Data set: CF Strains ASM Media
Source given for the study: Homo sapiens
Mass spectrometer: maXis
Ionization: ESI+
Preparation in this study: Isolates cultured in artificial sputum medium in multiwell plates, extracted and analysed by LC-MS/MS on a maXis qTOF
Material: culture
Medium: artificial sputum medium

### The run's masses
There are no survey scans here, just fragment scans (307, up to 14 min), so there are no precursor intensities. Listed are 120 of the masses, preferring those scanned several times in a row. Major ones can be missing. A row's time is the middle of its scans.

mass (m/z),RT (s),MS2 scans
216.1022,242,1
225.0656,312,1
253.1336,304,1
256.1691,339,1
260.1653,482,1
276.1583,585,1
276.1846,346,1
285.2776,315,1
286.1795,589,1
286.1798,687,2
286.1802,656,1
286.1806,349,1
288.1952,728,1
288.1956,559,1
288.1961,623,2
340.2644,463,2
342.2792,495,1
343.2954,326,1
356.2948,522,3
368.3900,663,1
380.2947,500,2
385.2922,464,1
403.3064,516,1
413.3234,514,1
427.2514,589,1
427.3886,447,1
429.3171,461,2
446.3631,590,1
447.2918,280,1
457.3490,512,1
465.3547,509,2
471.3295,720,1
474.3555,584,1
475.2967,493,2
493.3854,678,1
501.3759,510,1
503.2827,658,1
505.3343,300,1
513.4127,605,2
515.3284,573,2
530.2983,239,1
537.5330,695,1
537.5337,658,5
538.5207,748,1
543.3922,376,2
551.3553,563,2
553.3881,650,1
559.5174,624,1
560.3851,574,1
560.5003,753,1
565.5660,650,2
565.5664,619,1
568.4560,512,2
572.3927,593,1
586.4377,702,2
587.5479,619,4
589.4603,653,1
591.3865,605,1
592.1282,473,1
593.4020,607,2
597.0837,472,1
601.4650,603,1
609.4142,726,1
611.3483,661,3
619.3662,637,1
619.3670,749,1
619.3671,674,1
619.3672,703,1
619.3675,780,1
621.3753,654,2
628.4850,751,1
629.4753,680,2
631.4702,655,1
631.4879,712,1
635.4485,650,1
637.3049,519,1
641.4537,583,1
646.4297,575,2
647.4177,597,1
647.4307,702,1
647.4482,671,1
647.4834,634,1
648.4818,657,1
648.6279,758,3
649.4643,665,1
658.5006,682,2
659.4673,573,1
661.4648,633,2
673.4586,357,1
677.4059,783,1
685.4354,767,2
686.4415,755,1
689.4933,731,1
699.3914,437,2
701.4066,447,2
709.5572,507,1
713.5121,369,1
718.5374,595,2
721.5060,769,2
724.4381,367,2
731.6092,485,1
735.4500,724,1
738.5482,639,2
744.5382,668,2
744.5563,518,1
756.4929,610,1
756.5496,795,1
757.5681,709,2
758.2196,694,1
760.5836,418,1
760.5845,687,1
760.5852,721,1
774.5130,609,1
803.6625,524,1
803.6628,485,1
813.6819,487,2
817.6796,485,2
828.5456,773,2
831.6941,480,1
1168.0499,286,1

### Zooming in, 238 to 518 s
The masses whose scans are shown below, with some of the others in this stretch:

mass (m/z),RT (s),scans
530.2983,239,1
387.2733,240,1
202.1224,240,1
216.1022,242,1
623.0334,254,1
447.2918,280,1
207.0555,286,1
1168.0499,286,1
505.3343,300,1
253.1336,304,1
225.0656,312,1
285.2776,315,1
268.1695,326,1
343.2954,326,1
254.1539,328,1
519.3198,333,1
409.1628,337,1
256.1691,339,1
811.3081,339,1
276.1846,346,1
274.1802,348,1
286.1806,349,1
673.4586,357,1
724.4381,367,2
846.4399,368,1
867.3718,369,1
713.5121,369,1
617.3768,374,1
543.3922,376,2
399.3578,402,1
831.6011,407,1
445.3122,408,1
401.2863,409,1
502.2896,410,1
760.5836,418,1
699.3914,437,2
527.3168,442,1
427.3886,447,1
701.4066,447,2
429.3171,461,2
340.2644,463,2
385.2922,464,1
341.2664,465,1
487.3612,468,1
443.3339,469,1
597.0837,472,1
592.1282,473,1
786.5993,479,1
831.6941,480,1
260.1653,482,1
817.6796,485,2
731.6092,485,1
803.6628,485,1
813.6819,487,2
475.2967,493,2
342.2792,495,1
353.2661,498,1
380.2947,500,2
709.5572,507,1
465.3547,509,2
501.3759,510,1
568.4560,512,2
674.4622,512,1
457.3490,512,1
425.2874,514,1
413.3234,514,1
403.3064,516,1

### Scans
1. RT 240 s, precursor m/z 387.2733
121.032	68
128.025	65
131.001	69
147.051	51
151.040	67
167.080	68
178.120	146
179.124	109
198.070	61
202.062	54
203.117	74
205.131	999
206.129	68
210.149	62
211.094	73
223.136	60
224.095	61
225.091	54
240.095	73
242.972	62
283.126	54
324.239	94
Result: Composition C20H36N4NaO2+; not identified further. This scan alone may not settle the call.
Peak assignments:
- 178.120 C9H17NNaO+
- 203.117 C12H15N2O+
- 205.131 C10H18N2NaO+
- 206.129 C11H16N3O+
- 210.149 C12H20NO2+
- 324.239 C19H31N3Na+

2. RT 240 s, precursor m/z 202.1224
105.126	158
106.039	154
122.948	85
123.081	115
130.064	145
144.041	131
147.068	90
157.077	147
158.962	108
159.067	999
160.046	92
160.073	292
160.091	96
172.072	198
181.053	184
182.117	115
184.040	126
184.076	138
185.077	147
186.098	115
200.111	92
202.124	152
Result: Ion C13H16NO+, likely [M+H]+ of C13H15NO; structure open. Much of the strong signal is not assigned to this ion.

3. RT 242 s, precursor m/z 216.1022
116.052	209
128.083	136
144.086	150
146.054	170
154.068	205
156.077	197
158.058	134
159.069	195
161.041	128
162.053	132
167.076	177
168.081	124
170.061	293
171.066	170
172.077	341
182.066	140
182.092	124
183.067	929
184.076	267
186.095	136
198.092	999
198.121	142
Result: Ion C13H14NO2+, likely [M+H]+ of C13H13NO2; structure open.

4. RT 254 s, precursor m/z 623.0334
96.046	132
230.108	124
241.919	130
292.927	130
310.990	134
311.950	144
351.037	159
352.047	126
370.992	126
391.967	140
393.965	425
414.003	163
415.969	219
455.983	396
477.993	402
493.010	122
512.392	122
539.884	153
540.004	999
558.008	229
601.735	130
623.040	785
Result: Low-mass fragments fit 96.046 C5H6NO+.

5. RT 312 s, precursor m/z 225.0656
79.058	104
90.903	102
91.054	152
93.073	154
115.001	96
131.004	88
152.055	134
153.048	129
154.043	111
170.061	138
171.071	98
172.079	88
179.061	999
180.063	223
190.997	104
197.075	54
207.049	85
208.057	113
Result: [M+H]+ of C13H8N2O2; a weak lead is phenazine-1-carboxylic acid, O=C(O)c1cccc2nc3ccccc3nc12 or something close to it.

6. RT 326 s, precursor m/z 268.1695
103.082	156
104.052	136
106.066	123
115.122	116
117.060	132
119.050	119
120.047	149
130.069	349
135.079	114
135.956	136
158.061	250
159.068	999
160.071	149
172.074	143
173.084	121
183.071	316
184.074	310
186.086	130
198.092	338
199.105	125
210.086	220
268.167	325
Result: Low-mass fragments fit 115.122 C6H15N2+, 106.066 C7H8N+.

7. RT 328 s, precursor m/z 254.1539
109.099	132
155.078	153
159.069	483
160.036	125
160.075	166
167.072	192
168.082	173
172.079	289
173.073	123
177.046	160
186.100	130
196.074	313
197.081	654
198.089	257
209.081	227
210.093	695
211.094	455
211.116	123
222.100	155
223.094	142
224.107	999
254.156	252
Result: Composition C17H20NO+; not identified further. Much of the strong signal is not assigned to this ion.

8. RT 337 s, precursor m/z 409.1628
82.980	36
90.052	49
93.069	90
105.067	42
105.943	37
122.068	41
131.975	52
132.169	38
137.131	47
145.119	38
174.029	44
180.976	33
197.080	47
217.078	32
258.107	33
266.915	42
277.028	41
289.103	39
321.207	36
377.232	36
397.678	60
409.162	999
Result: Tentative composition C22H26NaO6+.

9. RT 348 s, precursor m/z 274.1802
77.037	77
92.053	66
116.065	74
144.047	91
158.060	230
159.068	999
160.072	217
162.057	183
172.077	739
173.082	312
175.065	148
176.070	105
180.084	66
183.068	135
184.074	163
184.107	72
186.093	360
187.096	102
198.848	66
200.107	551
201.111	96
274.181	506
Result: Ion C17H24NO2+, likely [M+H]+ of C17H23NO2; structure open. Likely class: Quinolines and derivatives.
Peak assignments:
- 158.060 C10H8NO+
- 176.070 C10H10NO2+
- 186.093 C12H12NO+
- 200.107 C13H14NO+
- 274.181 C17H24NO2+ precursor
Structure candidates for C17H23NO2 [M+H]+, most likely first:
- 2-(8-hydroxyoctyl)-1H-quinolin-4-one, O=c1cc(CCCCCCCCO)[nH]c2ccccc12, p=0.06
- 2-n-octyl-4-hydroxyquinoline N-oxide, CCCCCCCCc1cc(O)c2ccccc2[n+]1[O-], p=0.05
- 2-heptyl-1-methoxy-4(1H)-quinolinone, CCCCCCCc1cc(=O)c2ccccc2n1OC, p=0.05
- other, p=0.84

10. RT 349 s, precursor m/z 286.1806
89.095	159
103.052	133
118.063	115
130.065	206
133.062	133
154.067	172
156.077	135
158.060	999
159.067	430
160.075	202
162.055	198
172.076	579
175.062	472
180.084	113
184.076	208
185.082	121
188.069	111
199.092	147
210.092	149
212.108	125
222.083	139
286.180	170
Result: [M+H]+ of C18H23NO2; a weak lead is CCCCCC=CCc1c(C)c(O)c2ccccc2[n+]1[O-] or something close to it.
Peak assignments:
- 130.065 C9H8N+
- 158.060 C10H8NO+
- 160.075 C10H10NO+
- 162.055 C9H8NO2+
- 172.076 C11H10NO+
- 184.076 C12H10NO+
- 212.108 C14H14NO+
- 286.180 C18H24NO2+ precursor
Structure candidates for C18H23NO2 [M+H]+, most likely first:
- CCCCCC=CCc1c(C)c(O)c2ccccc2[n+]1[O-], p=0.34
- 1-hydroxy-3-methyl-2-[(E)-oct-2-enyl]quinolin-4-one, CCCCCC=CCc1c(C)c(=O)c2ccccc2n1O, p=0.03
- other, p=0.63

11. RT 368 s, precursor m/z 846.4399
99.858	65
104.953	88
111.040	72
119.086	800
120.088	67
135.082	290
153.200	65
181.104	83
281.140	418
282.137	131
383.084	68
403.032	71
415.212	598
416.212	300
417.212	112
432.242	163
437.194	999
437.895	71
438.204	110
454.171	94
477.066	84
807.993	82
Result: Tentative composition C48H64NO12+. This ion alone may not settle the call.
Peak assignments:
- 119.086 C9H11+
- 135.082 C9H11O+
- 281.140 C15H21O5+
- 403.032 C18H11O11+
- 415.212 C24H31O6+
- 416.212 C16H34NO11+
- 417.212 C20H33O9+
- 454.171 C21H28NO10+

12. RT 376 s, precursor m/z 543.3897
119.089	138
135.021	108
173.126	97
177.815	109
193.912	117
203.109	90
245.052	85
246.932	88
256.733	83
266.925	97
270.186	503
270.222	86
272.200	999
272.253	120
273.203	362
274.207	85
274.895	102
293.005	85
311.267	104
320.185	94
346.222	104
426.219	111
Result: Tentative composition C36H51N2O2+. This scan alone may not settle the call.
Peak assignments:
- 270.186 C18H24NO+
- 270.222 C19H28N+
- 272.200 C18H26NO+
- 311.267 C18H35N2O2+

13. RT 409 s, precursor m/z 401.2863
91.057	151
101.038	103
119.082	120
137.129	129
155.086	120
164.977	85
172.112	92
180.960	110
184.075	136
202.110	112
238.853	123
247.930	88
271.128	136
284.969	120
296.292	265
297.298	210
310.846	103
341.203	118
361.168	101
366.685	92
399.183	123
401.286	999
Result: Low-mass fragments fit 172.112 C12H14N+, 155.086 C12H11+.

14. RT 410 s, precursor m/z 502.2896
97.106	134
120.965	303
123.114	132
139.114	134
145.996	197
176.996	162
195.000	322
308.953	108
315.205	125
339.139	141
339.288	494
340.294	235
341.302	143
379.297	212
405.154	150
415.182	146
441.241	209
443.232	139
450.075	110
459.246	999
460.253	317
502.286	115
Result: Ion C23H46NNaO7P+, likely [M+Na]+ of C23H46NO7P; structure open. Likely class: Glycerophospholipids.
Peak assignments:
- 315.205 C15H33NaO3P+
- 341.302 C21H41O3+
- 379.297 C20H44O4P+
- 415.182 C18H33NaO7P+
- 441.241 C21H39NaO6P+
- 459.246 C21H41NaO7P+
- 502.286 C23H46NNaO7P+ precursor

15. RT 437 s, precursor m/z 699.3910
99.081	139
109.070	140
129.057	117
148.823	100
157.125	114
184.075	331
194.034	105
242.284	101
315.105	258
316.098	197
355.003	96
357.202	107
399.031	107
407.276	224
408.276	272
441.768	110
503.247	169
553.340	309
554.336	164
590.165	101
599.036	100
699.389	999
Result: Candidate ion formulas, none certain: C42H50F3N4O2+ 0.37.

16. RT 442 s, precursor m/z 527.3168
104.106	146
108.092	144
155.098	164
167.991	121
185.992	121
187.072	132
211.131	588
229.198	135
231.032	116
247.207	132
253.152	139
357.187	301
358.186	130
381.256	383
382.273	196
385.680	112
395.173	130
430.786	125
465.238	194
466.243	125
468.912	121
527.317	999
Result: Tentative composition C26H48NaO9+. This scan alone may not settle the call.

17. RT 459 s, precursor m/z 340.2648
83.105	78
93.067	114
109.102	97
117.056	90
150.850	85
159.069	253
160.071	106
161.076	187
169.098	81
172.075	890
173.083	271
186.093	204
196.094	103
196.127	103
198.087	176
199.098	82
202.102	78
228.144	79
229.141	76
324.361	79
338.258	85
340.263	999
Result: Tentative composition C23H34NO+. Likely class: Quinolines and derivatives.
Peak assignments:
- 109.102 C8H13+
- 172.075 C11H10NO+

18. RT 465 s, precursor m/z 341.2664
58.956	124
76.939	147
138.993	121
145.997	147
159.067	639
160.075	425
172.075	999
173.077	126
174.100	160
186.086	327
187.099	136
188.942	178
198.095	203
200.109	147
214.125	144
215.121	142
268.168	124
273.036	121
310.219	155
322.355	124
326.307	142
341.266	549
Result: Tentative composition C23H34NO+. What was isolated is the M+1 isotope of that ion.

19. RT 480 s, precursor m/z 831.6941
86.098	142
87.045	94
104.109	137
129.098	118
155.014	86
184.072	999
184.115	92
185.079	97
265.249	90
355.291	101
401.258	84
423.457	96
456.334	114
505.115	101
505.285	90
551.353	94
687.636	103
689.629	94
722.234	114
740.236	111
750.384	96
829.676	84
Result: Tentative composition C47H96N2O7P+.
Peak assignments:
- 86.098 C5H12N+
- 87.045 C4H7O2+
- 184.072 C5H15NO4P+
- 423.457 C29H59O+

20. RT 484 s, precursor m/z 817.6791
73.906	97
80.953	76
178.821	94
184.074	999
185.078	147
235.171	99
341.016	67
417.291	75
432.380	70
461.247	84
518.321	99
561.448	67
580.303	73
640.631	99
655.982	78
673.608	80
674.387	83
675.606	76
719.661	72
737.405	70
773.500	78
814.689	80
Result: Probably PC O-38:2, C46H90NO7P, as [M+NH4]+.
Peak assignments:
- 235.171 C15H23O2+
- 675.606 C40H84O5P+

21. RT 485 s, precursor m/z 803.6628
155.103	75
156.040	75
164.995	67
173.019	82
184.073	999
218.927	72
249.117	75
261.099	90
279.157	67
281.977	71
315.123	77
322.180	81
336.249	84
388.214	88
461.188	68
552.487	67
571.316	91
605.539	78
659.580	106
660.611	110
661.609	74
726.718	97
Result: Tentative composition C45H92N2O7P+.
Peak assignments:
- 164.995 C4H6O5P+
- 184.073 C5H15NO4P+

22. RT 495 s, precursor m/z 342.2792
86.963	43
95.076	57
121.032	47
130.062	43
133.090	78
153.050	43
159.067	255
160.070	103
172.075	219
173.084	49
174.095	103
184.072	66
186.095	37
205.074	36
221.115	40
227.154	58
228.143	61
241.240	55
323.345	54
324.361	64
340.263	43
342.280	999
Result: Tentative composition C23H36NO+.

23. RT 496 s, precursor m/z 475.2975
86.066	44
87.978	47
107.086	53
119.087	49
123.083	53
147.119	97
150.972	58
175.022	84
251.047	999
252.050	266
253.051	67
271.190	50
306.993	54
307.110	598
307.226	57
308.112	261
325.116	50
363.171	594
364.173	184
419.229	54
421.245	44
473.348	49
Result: [M+H]+ of C28H43O4P; best candidate, uncertain: bis(2,4-ditert-butylphenyl) hydrogen phosphate, CC(C)(C)c1ccc(OP(=O)(O)Oc2ccc(C(C)(C)C)cc2C(C)(C)C)c(C(C)(C)C)c1. Likely class: Organic phosphoric acids and derivatives.
Peak assignments:
- 107.086 C8H11+
- 119.087 C9H11+
- 307.110 C16H20O4P+
- 363.171 C20H28O4P+
Structure candidates for C28H43O4P [M+H]+, most likely first:
- bis(2,4-ditert-butylphenyl) hydrogen phosphate, CC(C)(C)c1ccc(OP(=O)(O)Oc2ccc(C(C)(C)C)cc2C(C)(C)C)c(C(C)(C)C)c1, p=0.67
- other, p=0.33

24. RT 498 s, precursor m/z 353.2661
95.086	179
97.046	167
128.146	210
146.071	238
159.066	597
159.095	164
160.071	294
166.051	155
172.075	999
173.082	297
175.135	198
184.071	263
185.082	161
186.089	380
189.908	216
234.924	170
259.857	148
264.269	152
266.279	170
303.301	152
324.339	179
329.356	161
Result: Low-mass fragments fit 95.086 C7H11+.

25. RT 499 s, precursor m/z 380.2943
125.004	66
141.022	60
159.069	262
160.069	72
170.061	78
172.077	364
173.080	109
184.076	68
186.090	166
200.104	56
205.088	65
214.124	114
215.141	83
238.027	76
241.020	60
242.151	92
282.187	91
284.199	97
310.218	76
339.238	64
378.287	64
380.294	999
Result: Tentative composition C26H38NO+.

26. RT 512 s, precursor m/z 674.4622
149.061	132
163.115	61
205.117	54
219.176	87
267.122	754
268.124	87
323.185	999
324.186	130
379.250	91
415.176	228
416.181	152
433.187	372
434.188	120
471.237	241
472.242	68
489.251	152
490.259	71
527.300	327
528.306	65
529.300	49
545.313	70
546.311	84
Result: [M+NH4]+ of C39H60O8, probably CC(C)(C)c1cc(CCC(=O)OCC(CO)(CO)COC(=O)CCc2cc(C(C)(C)C)c(O)c(C(C)(C)C)c2)cc(C(C)(C)C)c1O. Likely class: Benzene and substituted derivatives.
Peak assignments:
- 149.061 C9H9O2+
- 219.176 C15H23O+ from *Cc1cc(C(C)(C)C)c(O)c(C(C)(C)C)c1
- 267.122 C14H19O5+
- 323.185 C18H27O5+
- 379.250 C22H35O5+
- 433.187 C23H29O8+
- 489.251 C27H37O8+
- 545.313 C31H45O8+
Structure candidates for C39H60O8 [M+NH4]+, most likely first:
- CC(C)(C)c1cc(CCC(=O)OCC(CO)(CO)COC(=O)CCc2cc(C(C)(C)C)c(O)c(C(C)(C)C)c2)cc(C(C)(C)C)c1O, p=0.73
- other, p=0.27

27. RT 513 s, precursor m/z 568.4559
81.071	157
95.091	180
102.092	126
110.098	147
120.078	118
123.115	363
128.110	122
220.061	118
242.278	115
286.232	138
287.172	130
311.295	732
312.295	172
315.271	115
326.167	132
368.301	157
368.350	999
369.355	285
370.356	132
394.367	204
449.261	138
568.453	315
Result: Ion C33H62NO6+, likely [M+H]+ of C33H61NO6; structure open. This scan alone may not settle the call.
Peak assignments:
- 81.071 C6H9+
- 102.092 C5H12NO+
- 110.098 C7H12N+
- 311.295 C20H39O2+
- 368.350 C23H46NO2+
- 394.367 C25H48NO2+
- 568.453 C33H62NO6+ precursor
Structure candidates for C33H61NO6 [M+H]+, most likely first:
- CCCCCCCCCCCCCCCCCC(=O)OCCN1C(C)(C)CC(OC(=O)CCC(=O)O)CC1(C)C (in silico), p=0.15
- other, p=0.85

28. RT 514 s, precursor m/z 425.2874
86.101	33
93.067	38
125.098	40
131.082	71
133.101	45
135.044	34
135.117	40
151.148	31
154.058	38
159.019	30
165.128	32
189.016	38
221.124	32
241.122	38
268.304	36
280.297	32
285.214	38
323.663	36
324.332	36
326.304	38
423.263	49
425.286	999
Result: Tentative composition C22H42NaO6+. This ion alone may not settle the call.

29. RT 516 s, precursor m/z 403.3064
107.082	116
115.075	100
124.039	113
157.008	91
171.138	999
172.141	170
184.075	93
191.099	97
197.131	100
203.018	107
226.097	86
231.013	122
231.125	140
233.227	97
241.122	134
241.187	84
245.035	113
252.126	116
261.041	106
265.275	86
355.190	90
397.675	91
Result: [M+H]+ of C22H42O6; a weak lead is Triethylene glycol bis(2-ethylhexanoate), CCCCC(CC)C(=O)OCCOCCOCCOC(=O)C(CC)CCCC or something close to it.

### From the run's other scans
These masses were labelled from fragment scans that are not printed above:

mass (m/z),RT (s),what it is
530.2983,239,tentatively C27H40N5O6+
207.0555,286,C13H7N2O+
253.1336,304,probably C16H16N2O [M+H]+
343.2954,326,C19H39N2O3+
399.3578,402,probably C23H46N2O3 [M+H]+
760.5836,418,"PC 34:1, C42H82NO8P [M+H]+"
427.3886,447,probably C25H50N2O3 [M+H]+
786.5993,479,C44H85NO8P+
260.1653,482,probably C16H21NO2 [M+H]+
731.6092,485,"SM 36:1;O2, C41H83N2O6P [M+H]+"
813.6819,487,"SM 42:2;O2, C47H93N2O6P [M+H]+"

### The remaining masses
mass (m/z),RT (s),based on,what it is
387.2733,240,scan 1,probably C20H36N4NaO2+
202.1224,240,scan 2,probably C13H15NO [M+H]+ (the spectrum may be mixed)
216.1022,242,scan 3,probably C13H13NO2 [M+H]+
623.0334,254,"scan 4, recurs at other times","no label (perhaps background, or a peak's tail)"
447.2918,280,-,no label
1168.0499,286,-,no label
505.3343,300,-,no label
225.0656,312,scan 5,"tentatively phenazine-1-carboxylic acid or an isomer, C13H8N2O2 [M+H]+"
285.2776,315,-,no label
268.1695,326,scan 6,no label
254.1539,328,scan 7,probably C17H20NO+ (the spectrum may be mixed)
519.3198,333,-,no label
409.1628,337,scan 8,tentatively C22H26NaO6+
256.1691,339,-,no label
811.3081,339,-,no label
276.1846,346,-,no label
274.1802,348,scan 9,probably C17H23NO2 [M+H]+
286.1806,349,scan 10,"tentatively CCCCCC=CCc1c(C)c(O)c2ccccc2[n+]1[O-] or an isomer, C18H23NO2 [M+H]+"
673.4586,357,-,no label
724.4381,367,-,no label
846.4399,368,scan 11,tentatively C48H64NO12+
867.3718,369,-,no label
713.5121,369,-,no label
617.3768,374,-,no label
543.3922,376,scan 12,tentatively C36H51N2O2+
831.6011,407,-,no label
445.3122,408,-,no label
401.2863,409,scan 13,no label
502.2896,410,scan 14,probably C23H46NO7P [M+Na]+
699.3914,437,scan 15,no label
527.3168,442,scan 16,tentatively C26H48NaO9+
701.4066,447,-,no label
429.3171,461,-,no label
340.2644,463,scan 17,tentatively C23H34NO+
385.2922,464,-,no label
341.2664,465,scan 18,perhaps an isotope peak of C23H34NO+
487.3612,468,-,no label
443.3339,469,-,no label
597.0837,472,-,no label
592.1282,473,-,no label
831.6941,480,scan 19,tentatively C47H96N2O7P+
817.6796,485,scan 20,"likely PC O-38:2, C46H90NO7P [M+NH4]+"
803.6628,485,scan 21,tentatively C45H92N2O7P+
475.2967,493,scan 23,"tentatively bis(2,4-ditert-butylphenyl) hydrogen phosphate, C28H43O4P [M+H]+, usually a lab contaminant"
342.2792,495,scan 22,tentatively C23H36NO+
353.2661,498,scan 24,no label
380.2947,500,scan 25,tentatively C26H38NO+
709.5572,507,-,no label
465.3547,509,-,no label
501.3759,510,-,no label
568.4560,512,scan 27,probably C33H61NO6 [M+H]+
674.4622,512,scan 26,"likely CC(C)(C)c1cc(CCC(=O)OCC(CO)(CO)COC(=O)CCc2cc(C(C)(C)C)c(O)c(C(C)(C)C)c2)cc(C(C)(C)C)c1O, C39H60O8 [M+NH4]+, usually a lab contaminant"
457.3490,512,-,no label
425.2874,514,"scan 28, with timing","probably [M+Na]+ of the molecule that gives 403.3064 (tentatively Triethylene glycol bis(2-ethylhexanoate) or an isomer), usually a lab contaminant"
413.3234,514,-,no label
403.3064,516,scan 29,"tentatively Triethylene glycol bis(2-ethylhexanoate) or an isomer, C22H42O6 [M+H]+, usually a lab contaminant"

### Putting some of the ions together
- At 516 s, 2 masses probably come from one molecule, tentatively Triethylene glycol bis(2-ethylhexanoate) or an isomer (C22H42O6), usually a lab contaminant: 403.3064 [M+H]+ and 425.2874 [M+Na]+.